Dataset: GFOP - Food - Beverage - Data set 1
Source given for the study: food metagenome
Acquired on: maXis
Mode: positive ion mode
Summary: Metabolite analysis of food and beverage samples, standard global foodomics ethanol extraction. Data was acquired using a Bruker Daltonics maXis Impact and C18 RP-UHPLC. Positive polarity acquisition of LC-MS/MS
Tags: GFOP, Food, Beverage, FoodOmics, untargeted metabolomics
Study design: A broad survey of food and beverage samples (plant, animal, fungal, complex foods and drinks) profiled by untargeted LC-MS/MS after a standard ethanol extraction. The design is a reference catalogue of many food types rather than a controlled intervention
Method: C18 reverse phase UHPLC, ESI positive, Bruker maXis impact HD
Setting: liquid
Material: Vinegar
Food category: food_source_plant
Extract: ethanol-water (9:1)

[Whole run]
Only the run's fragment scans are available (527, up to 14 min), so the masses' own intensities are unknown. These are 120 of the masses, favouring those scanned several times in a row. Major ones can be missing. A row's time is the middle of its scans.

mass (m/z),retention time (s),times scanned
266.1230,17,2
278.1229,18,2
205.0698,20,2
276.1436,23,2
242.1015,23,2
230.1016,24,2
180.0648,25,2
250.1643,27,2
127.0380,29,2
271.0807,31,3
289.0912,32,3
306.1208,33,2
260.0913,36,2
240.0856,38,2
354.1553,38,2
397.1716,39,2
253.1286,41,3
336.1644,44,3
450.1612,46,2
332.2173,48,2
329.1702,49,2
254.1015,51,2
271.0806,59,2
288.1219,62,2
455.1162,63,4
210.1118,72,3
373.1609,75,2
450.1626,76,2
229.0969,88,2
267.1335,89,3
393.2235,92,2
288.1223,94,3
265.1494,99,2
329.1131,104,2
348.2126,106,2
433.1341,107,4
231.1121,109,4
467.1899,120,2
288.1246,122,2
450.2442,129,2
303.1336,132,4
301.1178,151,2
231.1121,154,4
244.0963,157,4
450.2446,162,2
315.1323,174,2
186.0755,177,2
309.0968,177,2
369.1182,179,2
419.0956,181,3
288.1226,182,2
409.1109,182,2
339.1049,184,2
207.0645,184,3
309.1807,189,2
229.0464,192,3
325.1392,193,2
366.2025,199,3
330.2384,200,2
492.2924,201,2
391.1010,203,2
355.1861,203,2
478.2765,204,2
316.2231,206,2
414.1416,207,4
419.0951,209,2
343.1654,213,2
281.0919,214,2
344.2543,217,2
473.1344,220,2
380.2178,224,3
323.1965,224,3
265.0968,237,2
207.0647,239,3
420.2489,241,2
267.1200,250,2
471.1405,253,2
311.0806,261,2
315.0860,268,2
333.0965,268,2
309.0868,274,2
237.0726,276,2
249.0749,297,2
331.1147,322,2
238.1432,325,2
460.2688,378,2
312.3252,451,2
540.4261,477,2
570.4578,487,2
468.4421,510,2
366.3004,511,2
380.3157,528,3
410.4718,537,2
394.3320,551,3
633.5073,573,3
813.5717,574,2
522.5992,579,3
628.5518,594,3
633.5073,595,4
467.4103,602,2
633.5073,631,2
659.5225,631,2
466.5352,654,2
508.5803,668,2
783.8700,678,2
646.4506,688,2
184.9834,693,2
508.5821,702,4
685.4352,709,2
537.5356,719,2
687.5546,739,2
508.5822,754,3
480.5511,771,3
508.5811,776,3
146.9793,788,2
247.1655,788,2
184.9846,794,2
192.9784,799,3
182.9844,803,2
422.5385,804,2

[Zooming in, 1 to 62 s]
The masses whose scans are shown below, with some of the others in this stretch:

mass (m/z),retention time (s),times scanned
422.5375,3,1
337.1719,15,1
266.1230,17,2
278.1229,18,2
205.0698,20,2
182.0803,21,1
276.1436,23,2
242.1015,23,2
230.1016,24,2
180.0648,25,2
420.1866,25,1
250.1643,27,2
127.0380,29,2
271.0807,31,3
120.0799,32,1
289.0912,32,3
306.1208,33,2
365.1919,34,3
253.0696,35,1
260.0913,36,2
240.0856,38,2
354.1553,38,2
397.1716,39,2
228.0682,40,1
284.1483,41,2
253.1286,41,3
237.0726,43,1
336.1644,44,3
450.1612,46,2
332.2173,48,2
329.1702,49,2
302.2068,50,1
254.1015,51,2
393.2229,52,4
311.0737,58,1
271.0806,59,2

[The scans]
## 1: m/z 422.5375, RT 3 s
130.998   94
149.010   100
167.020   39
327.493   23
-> Reads as inorganic or metal-containing ion. This scan alone may not settle the call.

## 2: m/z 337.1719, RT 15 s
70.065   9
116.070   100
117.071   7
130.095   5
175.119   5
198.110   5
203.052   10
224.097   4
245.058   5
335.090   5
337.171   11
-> Likely formula C12H24N4O7 ([M+H]+, ion C12H25N4O7+). This scan alone may not settle the call.
Structure candidates for C12H24N4O7 [M+H]+, most likely first:
N2-Fructopyranosylarginine, N=C(N)NCCCC(NCC1(O)OCC(O)C(O)C1O)C(=O)O 0.14
NC(N)=NCCCC(NC(C=O)C(O)C(O)C(O)CO)C(=O)O (in silico) 0.06
NC(N)=NCCCC(NC1C(O)OC(CO)C(O)C1O)C(=O)O 0.05
NC(N)=NCCCC(NCC(=O)C(O)C(O)C(O)CO)C(=O)O 0.05
other 0.70
Assigned peaks:
70.065 C4H8N+
116.070 C5H10NO2+
337.171 C12H25N4O7+ (precursor)

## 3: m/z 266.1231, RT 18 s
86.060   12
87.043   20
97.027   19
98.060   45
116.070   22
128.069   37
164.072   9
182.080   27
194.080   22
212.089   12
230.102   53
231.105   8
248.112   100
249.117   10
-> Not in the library, but it fragments like a known compound (O=CC(NCC(O)C(O)CO)C(O)C(O)C(O)CO) offset by -18.0106 = -H2O. That gives C10H20NO7+. The formula is firmer than the structure.
Assigned peaks:
86.060 C4H8NO+
87.043 C4H7O2+
97.027 C5H5O2+
98.060 C5H8NO+
116.070 C5H10NO2+
128.069 C6H10NO2+
182.080 C9H12NO3+
194.080 C10H12NO3+
230.102 C10H16NO5+ (loss of 2 H2O)
248.112 C10H18NO6+ (loss of H2O)

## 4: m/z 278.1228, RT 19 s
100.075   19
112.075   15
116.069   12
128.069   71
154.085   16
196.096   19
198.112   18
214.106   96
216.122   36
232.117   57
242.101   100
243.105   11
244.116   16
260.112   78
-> Likely formula C11H19NO7 ([M+H]+, ion C11H20NO7+). Class: Carboxylic acids and derivatives.
Structure candidates for C11H19NO7 [M+H]+, most likely first:
O=C(CN1CCCC1C(=O)O)C(O)C(O)C(O)CO 0.25
O=C(O)C1CCCN1CC1(O)OCC(O)C(O)C1O 0.12
N-(1-Deoxy-1-fructosyl)proline, O=C(O)C1CCCN1CC1(O)OC(CO)C(O)C1O 0.07
O=C(O)C1CCCN1C1C(O)OC(CO)C(O)C1O 0.05
other 0.51
Assigned peaks:
100.075 C5H10NO+
112.075 C6H10NO+
116.069 C5H10NO2+
128.069 C6H10NO2+
154.085 C8H12NO2+
196.096 C10H14NO3+
198.112 C10H16NO3+ (loss of CH4O4)
214.106 C10H16NO4+ (loss of CH2O2 + H2O)
216.122 C10H18NO4+ (loss of CH2O3)
232.117 C10H18NO5+ (loss of CH2O2)
242.101 C11H16NO5+ (loss of 2 H2O)
260.112 C11H18NO6+ (loss of H2O)

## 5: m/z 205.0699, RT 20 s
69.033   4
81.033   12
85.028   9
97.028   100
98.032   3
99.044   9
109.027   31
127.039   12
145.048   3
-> Ion formula C8H13O6+; adduct and structure open.
Structure candidates, most likely first:
CC(=O)OC(CO)C(O)C(O)C(O)C=O as [M+H-H2O]+ 0.16
CC(=O)OC1C(O)C2COC(O2)C1O as [M+H]+ 0.10
CC(=O)OC1C2OCC(O2)C(O)C1O as [M+H]+ 0.08
(2,4,5,6-tetrahydroxy-1-oxohexan-3-yl) acetate, CC(=O)OC(C(O)C=O)C(O)C(O)CO as [M+H-H2O]+ 0.07
CC(=O)OCC1OC(O)(CO)C(O)C1O as [M+H-H2O]+ 0.06
other 0.53
Assigned peaks:
81.033 C5H5O+
85.028 C4H5O2+
97.028 C5H5O2+
99.044 C5H7O2+
109.027 C6H5O2+
127.039 C6H7O3+ (loss of C2H6O3)

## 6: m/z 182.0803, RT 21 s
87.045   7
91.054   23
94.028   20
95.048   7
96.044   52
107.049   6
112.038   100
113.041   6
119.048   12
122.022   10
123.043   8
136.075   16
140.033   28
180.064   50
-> Ion formula C9H12NO3+; adduct and structure open. Possibly formed in the source.
Assigned peaks:
87.045 C4H7O2+ (loss of C5H5NO)
91.054 C7H7+ (loss of C2H5NO3)
94.028 C5H4NO+ (loss of C4H8O2)
95.048 C6H7O+ (loss of C3H5NO2)
96.044 C5H6NO+ (loss of C4H6O2)
107.049 C7H7O+ (loss of C2H5NO2)
112.038 C5H6NO2+ (loss of C4H6O)
119.048 C8H7O+ (loss of CH5NO2)
122.022 C6H4NO2+ (loss of C3H8O)
123.043 C7H7O2+ (loss of C2H5NO)
136.075 C8H10NO+ (loss of CH2O2)
140.033 C6H6NO3+ (loss of C3H6)

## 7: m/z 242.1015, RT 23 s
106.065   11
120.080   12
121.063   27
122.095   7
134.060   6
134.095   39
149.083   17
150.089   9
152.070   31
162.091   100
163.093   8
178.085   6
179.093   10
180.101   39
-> Tentative composition C11H16NO5+.
Assigned peaks:
106.065 C7H8N+
120.080 C8H10N+
121.063 C8H9O+
122.095 C8H12N+
134.060 C8H8NO+
134.095 C9H12N+
150.089 C9H12NO+ (loss of C2H4O4)
152.070 C8H10NO2+ (loss of C3H6O3)
162.091 C10H12NO+ (loss of CH4O4)
178.085 C10H12NO2+ (loss of CH2O2 + H2O)
180.101 C10H14NO2+ (loss of CH2O3)

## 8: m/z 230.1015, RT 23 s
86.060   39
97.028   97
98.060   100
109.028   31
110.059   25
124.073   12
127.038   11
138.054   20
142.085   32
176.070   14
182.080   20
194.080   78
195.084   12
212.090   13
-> Ion formula C10H16NO5+; adduct and structure open.
Structure candidates for C10H17NO6 [M+H-H2O]+, most likely first:
1-[(2,3,4,5-tetrahydroxyoxan-2-yl)methyl]pyrrolidin-2-one, O=C1CCCN1CC1(O)OCC(O)C(O)C1O 0.21
other 0.79
Assigned peaks:
86.060 C4H8NO+
97.028 C5H5O2+
98.060 C5H8NO+
109.028 C6H5O2+
110.059 C6H8NO+
127.038 C6H7O3+
138.054 C7H8NO2+ (loss of C3H8O3)
142.085 C7H12NO2+ (loss of C3H4O3)
176.070 C10H10NO2+ (loss of 3 H2O)
182.080 C9H12NO3+ (loss of CH4O2)
194.080 C10H12NO3+ (loss of 2 H2O)
212.090 C10H14NO4+ (loss of H2O)

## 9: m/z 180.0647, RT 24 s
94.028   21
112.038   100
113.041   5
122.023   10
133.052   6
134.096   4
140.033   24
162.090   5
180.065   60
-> Likely formula C9H9NO3 ([M+H]+, ion C9H10NO3+). Class: Pyridines and derivatives.
Assigned peaks:
94.028 C5H4NO+ (loss of C4H6O2)
112.038 C5H6NO2+ (loss of C4H4O)
122.023 C6H4NO2+ (loss of C3H6O)
140.033 C6H6NO3+ (loss of C3H4)
180.065 C9H10NO3+ (precursor)

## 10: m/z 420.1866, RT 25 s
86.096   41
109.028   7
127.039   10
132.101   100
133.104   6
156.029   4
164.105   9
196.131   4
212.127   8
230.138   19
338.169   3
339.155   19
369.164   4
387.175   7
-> Tentative composition C18H30NO10+. This ion alone may not settle the call.
Assigned peaks:
86.096 C5H12N+
109.028 C6H5O2+
127.039 C6H7O3+
132.101 C6H14NO2+
164.105 C10H14NO+
212.127 C11H18NO3+
230.138 C11H20NO4+

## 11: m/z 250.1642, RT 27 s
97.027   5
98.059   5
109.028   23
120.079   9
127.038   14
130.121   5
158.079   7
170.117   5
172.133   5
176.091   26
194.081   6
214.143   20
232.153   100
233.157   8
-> Likely formula C11H23NO5 ([M+H]+, ion C11H24NO5+). Class: Organooxygen compounds.
Structure candidates for C11H23NO5 [M+H]+, most likely first:
3,4,5,6-tetrahydroxy-2-(pentylamino)hexanal, CCCCCNC(C=O)C(O)C(O)C(O)CO 0.17
CC(C)CCNC(C=O)C(O)C(O)C(O)CO (in silico) 0.06
CC(C)CCNCC1OC(O)(CO)C(O)C1O 0.04
other 0.73
Assigned peaks:
97.027 C5H5O2+
98.059 C5H8NO+
109.028 C6H5O2+
120.079 C8H10N+
127.038 C6H7O3+
130.121 C7H16NO+
170.117 C9H16NO2+
172.133 C9H18NO2+ (loss of C2H6O3)
176.091 C7H14NO4+ (loss of C4H10O)
214.143 C11H20NO3+ (loss of 2 H2O)
232.153 C11H22NO4+ (loss of H2O)

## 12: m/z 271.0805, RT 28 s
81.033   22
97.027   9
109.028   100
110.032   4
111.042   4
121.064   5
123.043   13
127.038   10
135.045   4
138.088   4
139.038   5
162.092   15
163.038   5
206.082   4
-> Ion formula C12H15O7+; adduct and structure open. This ion alone may not settle the call.
Assigned peaks:
81.033 C5H5O+
97.027 C5H5O2+
109.028 C6H5O2+
121.064 C8H9O+
123.043 C7H7O2+
127.038 C6H7O3+
139.038 C7H7O3+
163.038 C9H7O3+

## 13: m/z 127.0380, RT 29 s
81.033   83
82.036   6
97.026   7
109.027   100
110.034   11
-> Ion formula C6H7O3+; adduct and structure open.
Assigned peaks:
81.033 C5H5O+ (loss of CH2O2)
109.027 C6H5O2+ (loss of H2O)

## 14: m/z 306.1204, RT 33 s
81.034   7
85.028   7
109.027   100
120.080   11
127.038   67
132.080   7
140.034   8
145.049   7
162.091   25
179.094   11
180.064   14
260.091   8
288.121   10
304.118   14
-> Candidate ion formulas, none certain: C12H20NO8+ 0.13. By mass alone: 140.034 C6H6NO3+, 132.080 C9H10N+, 120.080 C8H10N+, 85.028 C4H5O2+.

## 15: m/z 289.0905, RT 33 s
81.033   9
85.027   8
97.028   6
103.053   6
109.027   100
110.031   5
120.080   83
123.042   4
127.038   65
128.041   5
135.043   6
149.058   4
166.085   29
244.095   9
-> Precursor loses C6H10O5 to 127.038, C6H12O6 to 109.027.

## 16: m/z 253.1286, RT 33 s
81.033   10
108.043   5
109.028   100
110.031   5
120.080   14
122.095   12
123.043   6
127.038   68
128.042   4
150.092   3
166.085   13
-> Tentative composition C11H17N4O3+. This scan alone may not settle the call.
Structure candidates for C11H16N4O3 [M+H]+, most likely first:
Pro-His, O=C(O)C(Cc1cnc[nH]1)NC(=O)C1CCCN1 0.21
Histidylproline, NC(Cc1c[nH]cn1)C(=O)N1CCCC1C(=O)O 0.03
other 0.76
Assigned peaks:
81.033 C5H5O+
109.028 C6H5O2+
120.080 C8H10N+
122.095 C8H12N+
123.043 C7H7O2+
127.038 C6H7O3+
166.085 C9H12NO2+ (loss of C2H5N3O)

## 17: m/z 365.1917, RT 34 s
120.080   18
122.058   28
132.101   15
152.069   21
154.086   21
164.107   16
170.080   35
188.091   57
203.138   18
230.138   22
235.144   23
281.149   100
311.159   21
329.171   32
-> Likely formula C15H28N2O8 ([M+H]+, ion C15H29N2O8+). Class: Carboxylic acids and derivatives.
Structure candidates for C15H28N2O8 [M+H]+, most likely first:
CC(C)CC(NC(=O)C(C)NCC(=O)C(O)C(O)C(O)CO)C(=O)O (in silico) 0.08
CC(C)CC(NC(=O)C(C)NC(C=O)C(O)C(O)C(O)CO)C(=O)O (in silico) 0.04
other 0.88
Assigned peaks:
120.080 C8H10N+
122.058 C7H8NO+
132.101 C6H14NO2+
152.069 C8H10NO2+
154.086 C8H12NO2+
164.107 C10H14NO+
170.080 C8H12NO3+
188.091 C8H14NO4+
203.138 C9H19N2O3+
230.138 C11H20NO4+
235.144 C13H19N2O2+
281.149 C14H21N2O4+
311.159 C15H23N2O5+ (loss of 3 H2O)
329.171 C15H25N2O6+ (loss of 2 H2O)

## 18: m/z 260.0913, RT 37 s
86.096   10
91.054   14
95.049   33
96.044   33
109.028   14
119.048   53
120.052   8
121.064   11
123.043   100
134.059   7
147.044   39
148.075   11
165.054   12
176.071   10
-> Likely formula C14H14NO4 ([M]+, ion C14H14NO4+).
Structure candidates for C14H14NO4 [M]+, most likely first:
O=C(O)C(Cc1ccc(O)cc1)[n+]1cccc(O)c1 (in silico) 0.22
other 0.78
Assigned peaks:
91.054 C7H7+
95.049 C6H7O+
96.044 C5H6NO+
109.028 C6H5O2+
119.048 C8H7O+
121.064 C8H9O+
123.043 C7H7O2+
134.059 C8H8NO+
147.044 C9H7O2+
148.075 C9H10NO+
165.054 C9H9O3+ (loss of C5H5NO)

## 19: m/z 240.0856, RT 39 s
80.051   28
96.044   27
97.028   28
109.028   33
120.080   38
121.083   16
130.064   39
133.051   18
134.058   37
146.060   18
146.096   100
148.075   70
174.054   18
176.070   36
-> Tentative composition C11H14NO5+.
Assigned peaks:
96.044 C5H6NO+
97.028 C5H5O2+
109.028 C6H5O2+
120.080 C8H10N+
130.064 C9H8N+
134.058 C8H8NO+
146.060 C9H8NO+ (loss of C2H6O4)
148.075 C9H10NO+ (loss of C2H4O4)
174.054 C10H8NO2+
176.070 C10H10NO2+ (loss of CH2O2 + H2O)

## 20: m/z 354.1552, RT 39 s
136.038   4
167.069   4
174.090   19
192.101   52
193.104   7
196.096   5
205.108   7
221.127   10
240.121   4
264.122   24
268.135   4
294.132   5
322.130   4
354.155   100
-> Ion formula C17H24NO7+; adduct and structure open.
Assigned peaks:
136.038 C7H6NO2+
167.069 C9H11O3+
174.090 C11H12NO+
192.101 C11H14NO2+
196.096 C10H14NO3+
240.121 C12H18NO4+
264.122 C14H18NO4+ (loss of C3H6O3)
294.132 C15H20NO5+ (loss of C2H4O2)
354.155 C17H24NO7+ (precursor)

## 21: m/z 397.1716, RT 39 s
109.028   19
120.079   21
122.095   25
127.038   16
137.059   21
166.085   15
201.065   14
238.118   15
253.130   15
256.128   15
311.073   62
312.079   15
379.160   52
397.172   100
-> Candidate ion formulas, none certain: C17H25N4O7+ 0.36. Precursor loses H2O to 379.160.

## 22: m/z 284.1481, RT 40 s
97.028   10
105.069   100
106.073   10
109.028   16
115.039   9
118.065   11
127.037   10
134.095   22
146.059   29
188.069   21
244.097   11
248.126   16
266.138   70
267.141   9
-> Likely formula C14H21NO5 ([M+H]+, ion C14H22NO5+). Class: Benzene and substituted derivatives.
Assigned peaks:
97.028 C5H5O2+
105.069 C8H9+
109.028 C6H5O2+
115.039 C5H7O3+
118.065 C8H8N+
127.037 C6H7O3+
134.095 C9H12N+
146.059 C9H8NO+
188.069 C11H10NO2+
248.126 C14H18NO3+ (loss of 2 H2O)
266.138 C14H20NO4+ (loss of H2O)

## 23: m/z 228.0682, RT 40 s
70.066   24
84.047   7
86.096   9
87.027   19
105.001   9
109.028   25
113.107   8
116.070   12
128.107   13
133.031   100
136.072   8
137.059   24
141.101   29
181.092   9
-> Candidate ion formulas, none certain: C10H14NO3S+ 0.67. If right, neutral C10H13NO3S, [M+H]+. Under C10H14NO3S+: assigned ions: 137.059 C8H9O2+, 133.031 C5H9O2S+, 128.107 C7H14NO+, 116.070 C5H10NO2+, 109.028 C6H5O2+, 105.001 C3H5O2S+, 87.027 C4H7S+, 70.066 C4H8N+.

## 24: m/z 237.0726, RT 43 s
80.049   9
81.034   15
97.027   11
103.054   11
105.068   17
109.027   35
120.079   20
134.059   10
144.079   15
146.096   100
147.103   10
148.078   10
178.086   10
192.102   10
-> No annotation.

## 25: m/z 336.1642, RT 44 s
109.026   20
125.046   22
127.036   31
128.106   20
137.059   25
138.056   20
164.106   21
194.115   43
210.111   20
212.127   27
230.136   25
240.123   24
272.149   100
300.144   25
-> Likely formula C14H25NO8 ([M+H]+, ion C14H26NO8+).
Assigned peaks:
128.106 C7H14NO+
137.059 C8H9O2+
164.106 C10H14NO+
194.115 C11H16NO2+
210.111 C11H16NO3+
212.127 C11H18NO3+
230.136 C11H20NO4+
240.123 C12H18NO4+
272.149 C13H22NO5+ (loss of CH2O2 + H2O)
300.144 C14H22NO6+ (loss of 2 H2O)

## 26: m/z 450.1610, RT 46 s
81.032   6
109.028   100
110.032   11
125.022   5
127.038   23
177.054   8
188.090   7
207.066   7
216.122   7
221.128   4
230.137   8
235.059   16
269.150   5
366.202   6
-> Likely formula C18H24O12 ([M+NH4]+, ion C18H28NO12+).
Assigned peaks:
81.032 C5H5O+
109.028 C6H5O2+
125.022 C6H5O3+
127.038 C6H7O3+
177.054 C10H9O3+
188.090 C8H14NO4+
207.066 C11H11O4+
216.122 C10H18NO4+
230.137 C11H20NO4+
235.059 C12H11O5+

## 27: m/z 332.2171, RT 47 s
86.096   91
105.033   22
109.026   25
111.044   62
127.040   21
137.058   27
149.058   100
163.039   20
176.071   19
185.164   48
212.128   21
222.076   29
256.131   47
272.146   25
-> Likely formula C15H29N3O5 ([M+H]+, ion C15H30N3O5+). This scan alone may not settle the call.
Assigned peaks:
86.096 C5H12N+
105.033 C7H5O+
111.044 C6H7O2+
163.039 C9H7O3+
176.071 C10H10NO2+
185.164 C10H21N2O+
212.128 C11H18NO3+

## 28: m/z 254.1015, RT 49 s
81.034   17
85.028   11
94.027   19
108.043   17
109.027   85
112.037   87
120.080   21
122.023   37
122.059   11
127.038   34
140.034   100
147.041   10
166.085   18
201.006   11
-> Tentative composition C12H16NO5+.
Assigned peaks:
81.034 C5H5O+
85.028 C4H5O2+
94.027 C5H4NO+
108.043 C6H6NO+
109.027 C6H5O2+
112.037 C5H6NO2+
120.080 C8H10N+
122.023 C6H4NO2+
122.059 C7H8NO+
127.038 C6H7O3+
140.034 C6H6NO3+
166.085 C9H12NO2+ (loss of C3H4O3)

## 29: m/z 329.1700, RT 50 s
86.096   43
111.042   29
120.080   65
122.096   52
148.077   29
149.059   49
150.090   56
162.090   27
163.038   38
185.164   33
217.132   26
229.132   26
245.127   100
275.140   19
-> Likely formula C15H24N2O6 ([M+H]+, ion C15H25N2O6+).
Assigned peaks:
86.096 C5H12N+
111.042 C6H7O2+
120.080 C8H10N+
122.096 C8H12N+
149.059 C9H9O2+
150.090 C9H12NO+
162.090 C10H12NO+
163.038 C9H7O3+
185.164 C10H21N2O+
217.132 C13H17N2O+
229.132 C14H17N2O+
245.127 C14H17N2O2+
275.140 C15H19N2O3+ (loss of 3 H2O)

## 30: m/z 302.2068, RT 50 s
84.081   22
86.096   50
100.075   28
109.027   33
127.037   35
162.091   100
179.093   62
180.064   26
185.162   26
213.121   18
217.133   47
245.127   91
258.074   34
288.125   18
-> Likely formula C14H27N3O4 ([M+H]+, ion C14H28N3O4+). This scan alone may not settle the call.
Structure candidates for C14H27N3O4 [M+H]+, most likely first:
Ile-Val-Ala, CCC(C)C(N)C(=O)NC(C(=O)NC(C)C(=O)O)C(C)C 0.21
Val-Ile-Ala, CCC(C)C(NC(=O)C(N)C(C)C)C(=O)NC(C)C(=O)O 0.03
Leu-Val-Ala, CC(C)CC(N)C(=O)NC(C(=O)NC(C)C(=O)O)C(C)C 0.03
other 0.73
Assigned peaks:
84.081 C5H10N+
86.096 C5H12N+
100.075 C5H10NO+
109.027 C6H5O2+
162.091 C10H12NO+
213.121 C10H17N2O3+ (loss of C4H11NO)
217.133 C13H17N2O+

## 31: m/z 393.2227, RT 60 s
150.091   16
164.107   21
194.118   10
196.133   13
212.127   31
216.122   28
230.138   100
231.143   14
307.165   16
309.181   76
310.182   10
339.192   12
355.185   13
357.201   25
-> Likely formula C17H32N2O8 ([M+H]+, ion C17H33N2O8+). Class: Carboxylic acids and derivatives.
Assigned peaks:
150.091 C9H12NO+
164.107 C10H14NO+
194.118 C11H16NO2+
196.133 C11H18NO2+
212.127 C11H18NO3+
216.122 C10H18NO4+
230.138 C11H20NO4+
307.165 C16H23N2O4+
309.181 C16H25N2O4+
339.192 C17H27N2O5+ (loss of 3 H2O)
357.201 C17H29N2O6+ (loss of 2 H2O)

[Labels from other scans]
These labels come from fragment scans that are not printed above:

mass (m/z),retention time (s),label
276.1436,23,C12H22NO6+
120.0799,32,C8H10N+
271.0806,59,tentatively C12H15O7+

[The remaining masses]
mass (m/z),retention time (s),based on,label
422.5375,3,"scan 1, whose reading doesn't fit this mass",unknown
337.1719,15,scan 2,probably C12H24N4O7 [M+H]+
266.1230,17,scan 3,C10H20NO7+
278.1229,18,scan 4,probably C11H19NO7 [M+H]+
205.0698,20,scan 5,C8H13O6+
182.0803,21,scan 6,C9H12NO3+
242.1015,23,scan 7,tentatively C11H16NO5+
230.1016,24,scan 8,C10H16NO5+
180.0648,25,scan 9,probably C9H9NO3 [M+H]+
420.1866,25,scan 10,tentatively C18H30NO10+
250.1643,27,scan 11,probably C11H23NO5 [M+H]+
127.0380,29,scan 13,C6H7O3+
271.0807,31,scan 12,probably C12H15O7+
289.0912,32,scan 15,unknown
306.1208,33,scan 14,unknown
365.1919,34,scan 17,probably C15H28N2O8 [M+H]+
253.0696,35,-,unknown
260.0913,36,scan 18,probably C14H14NO4 [M]+
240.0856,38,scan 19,tentatively C11H14NO5+
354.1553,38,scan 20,C17H24NO7+
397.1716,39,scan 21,unknown
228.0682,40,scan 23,unknown
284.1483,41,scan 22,probably C14H21NO5 [M+H]+
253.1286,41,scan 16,tentatively C11H17N4O3+
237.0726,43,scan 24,unknown
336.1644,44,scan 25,probably C14H25NO8 [M+H]+
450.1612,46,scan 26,probably C18H24O12 [M+NH4]+
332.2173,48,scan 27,probably C15H29N3O5 [M+H]+
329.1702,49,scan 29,probably C15H24N2O6 [M+H]+
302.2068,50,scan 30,probably C14H27N3O4 [M+H]+
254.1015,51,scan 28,tentatively C12H16NO5+
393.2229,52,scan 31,probably C17H32N2O8 [M+H]+
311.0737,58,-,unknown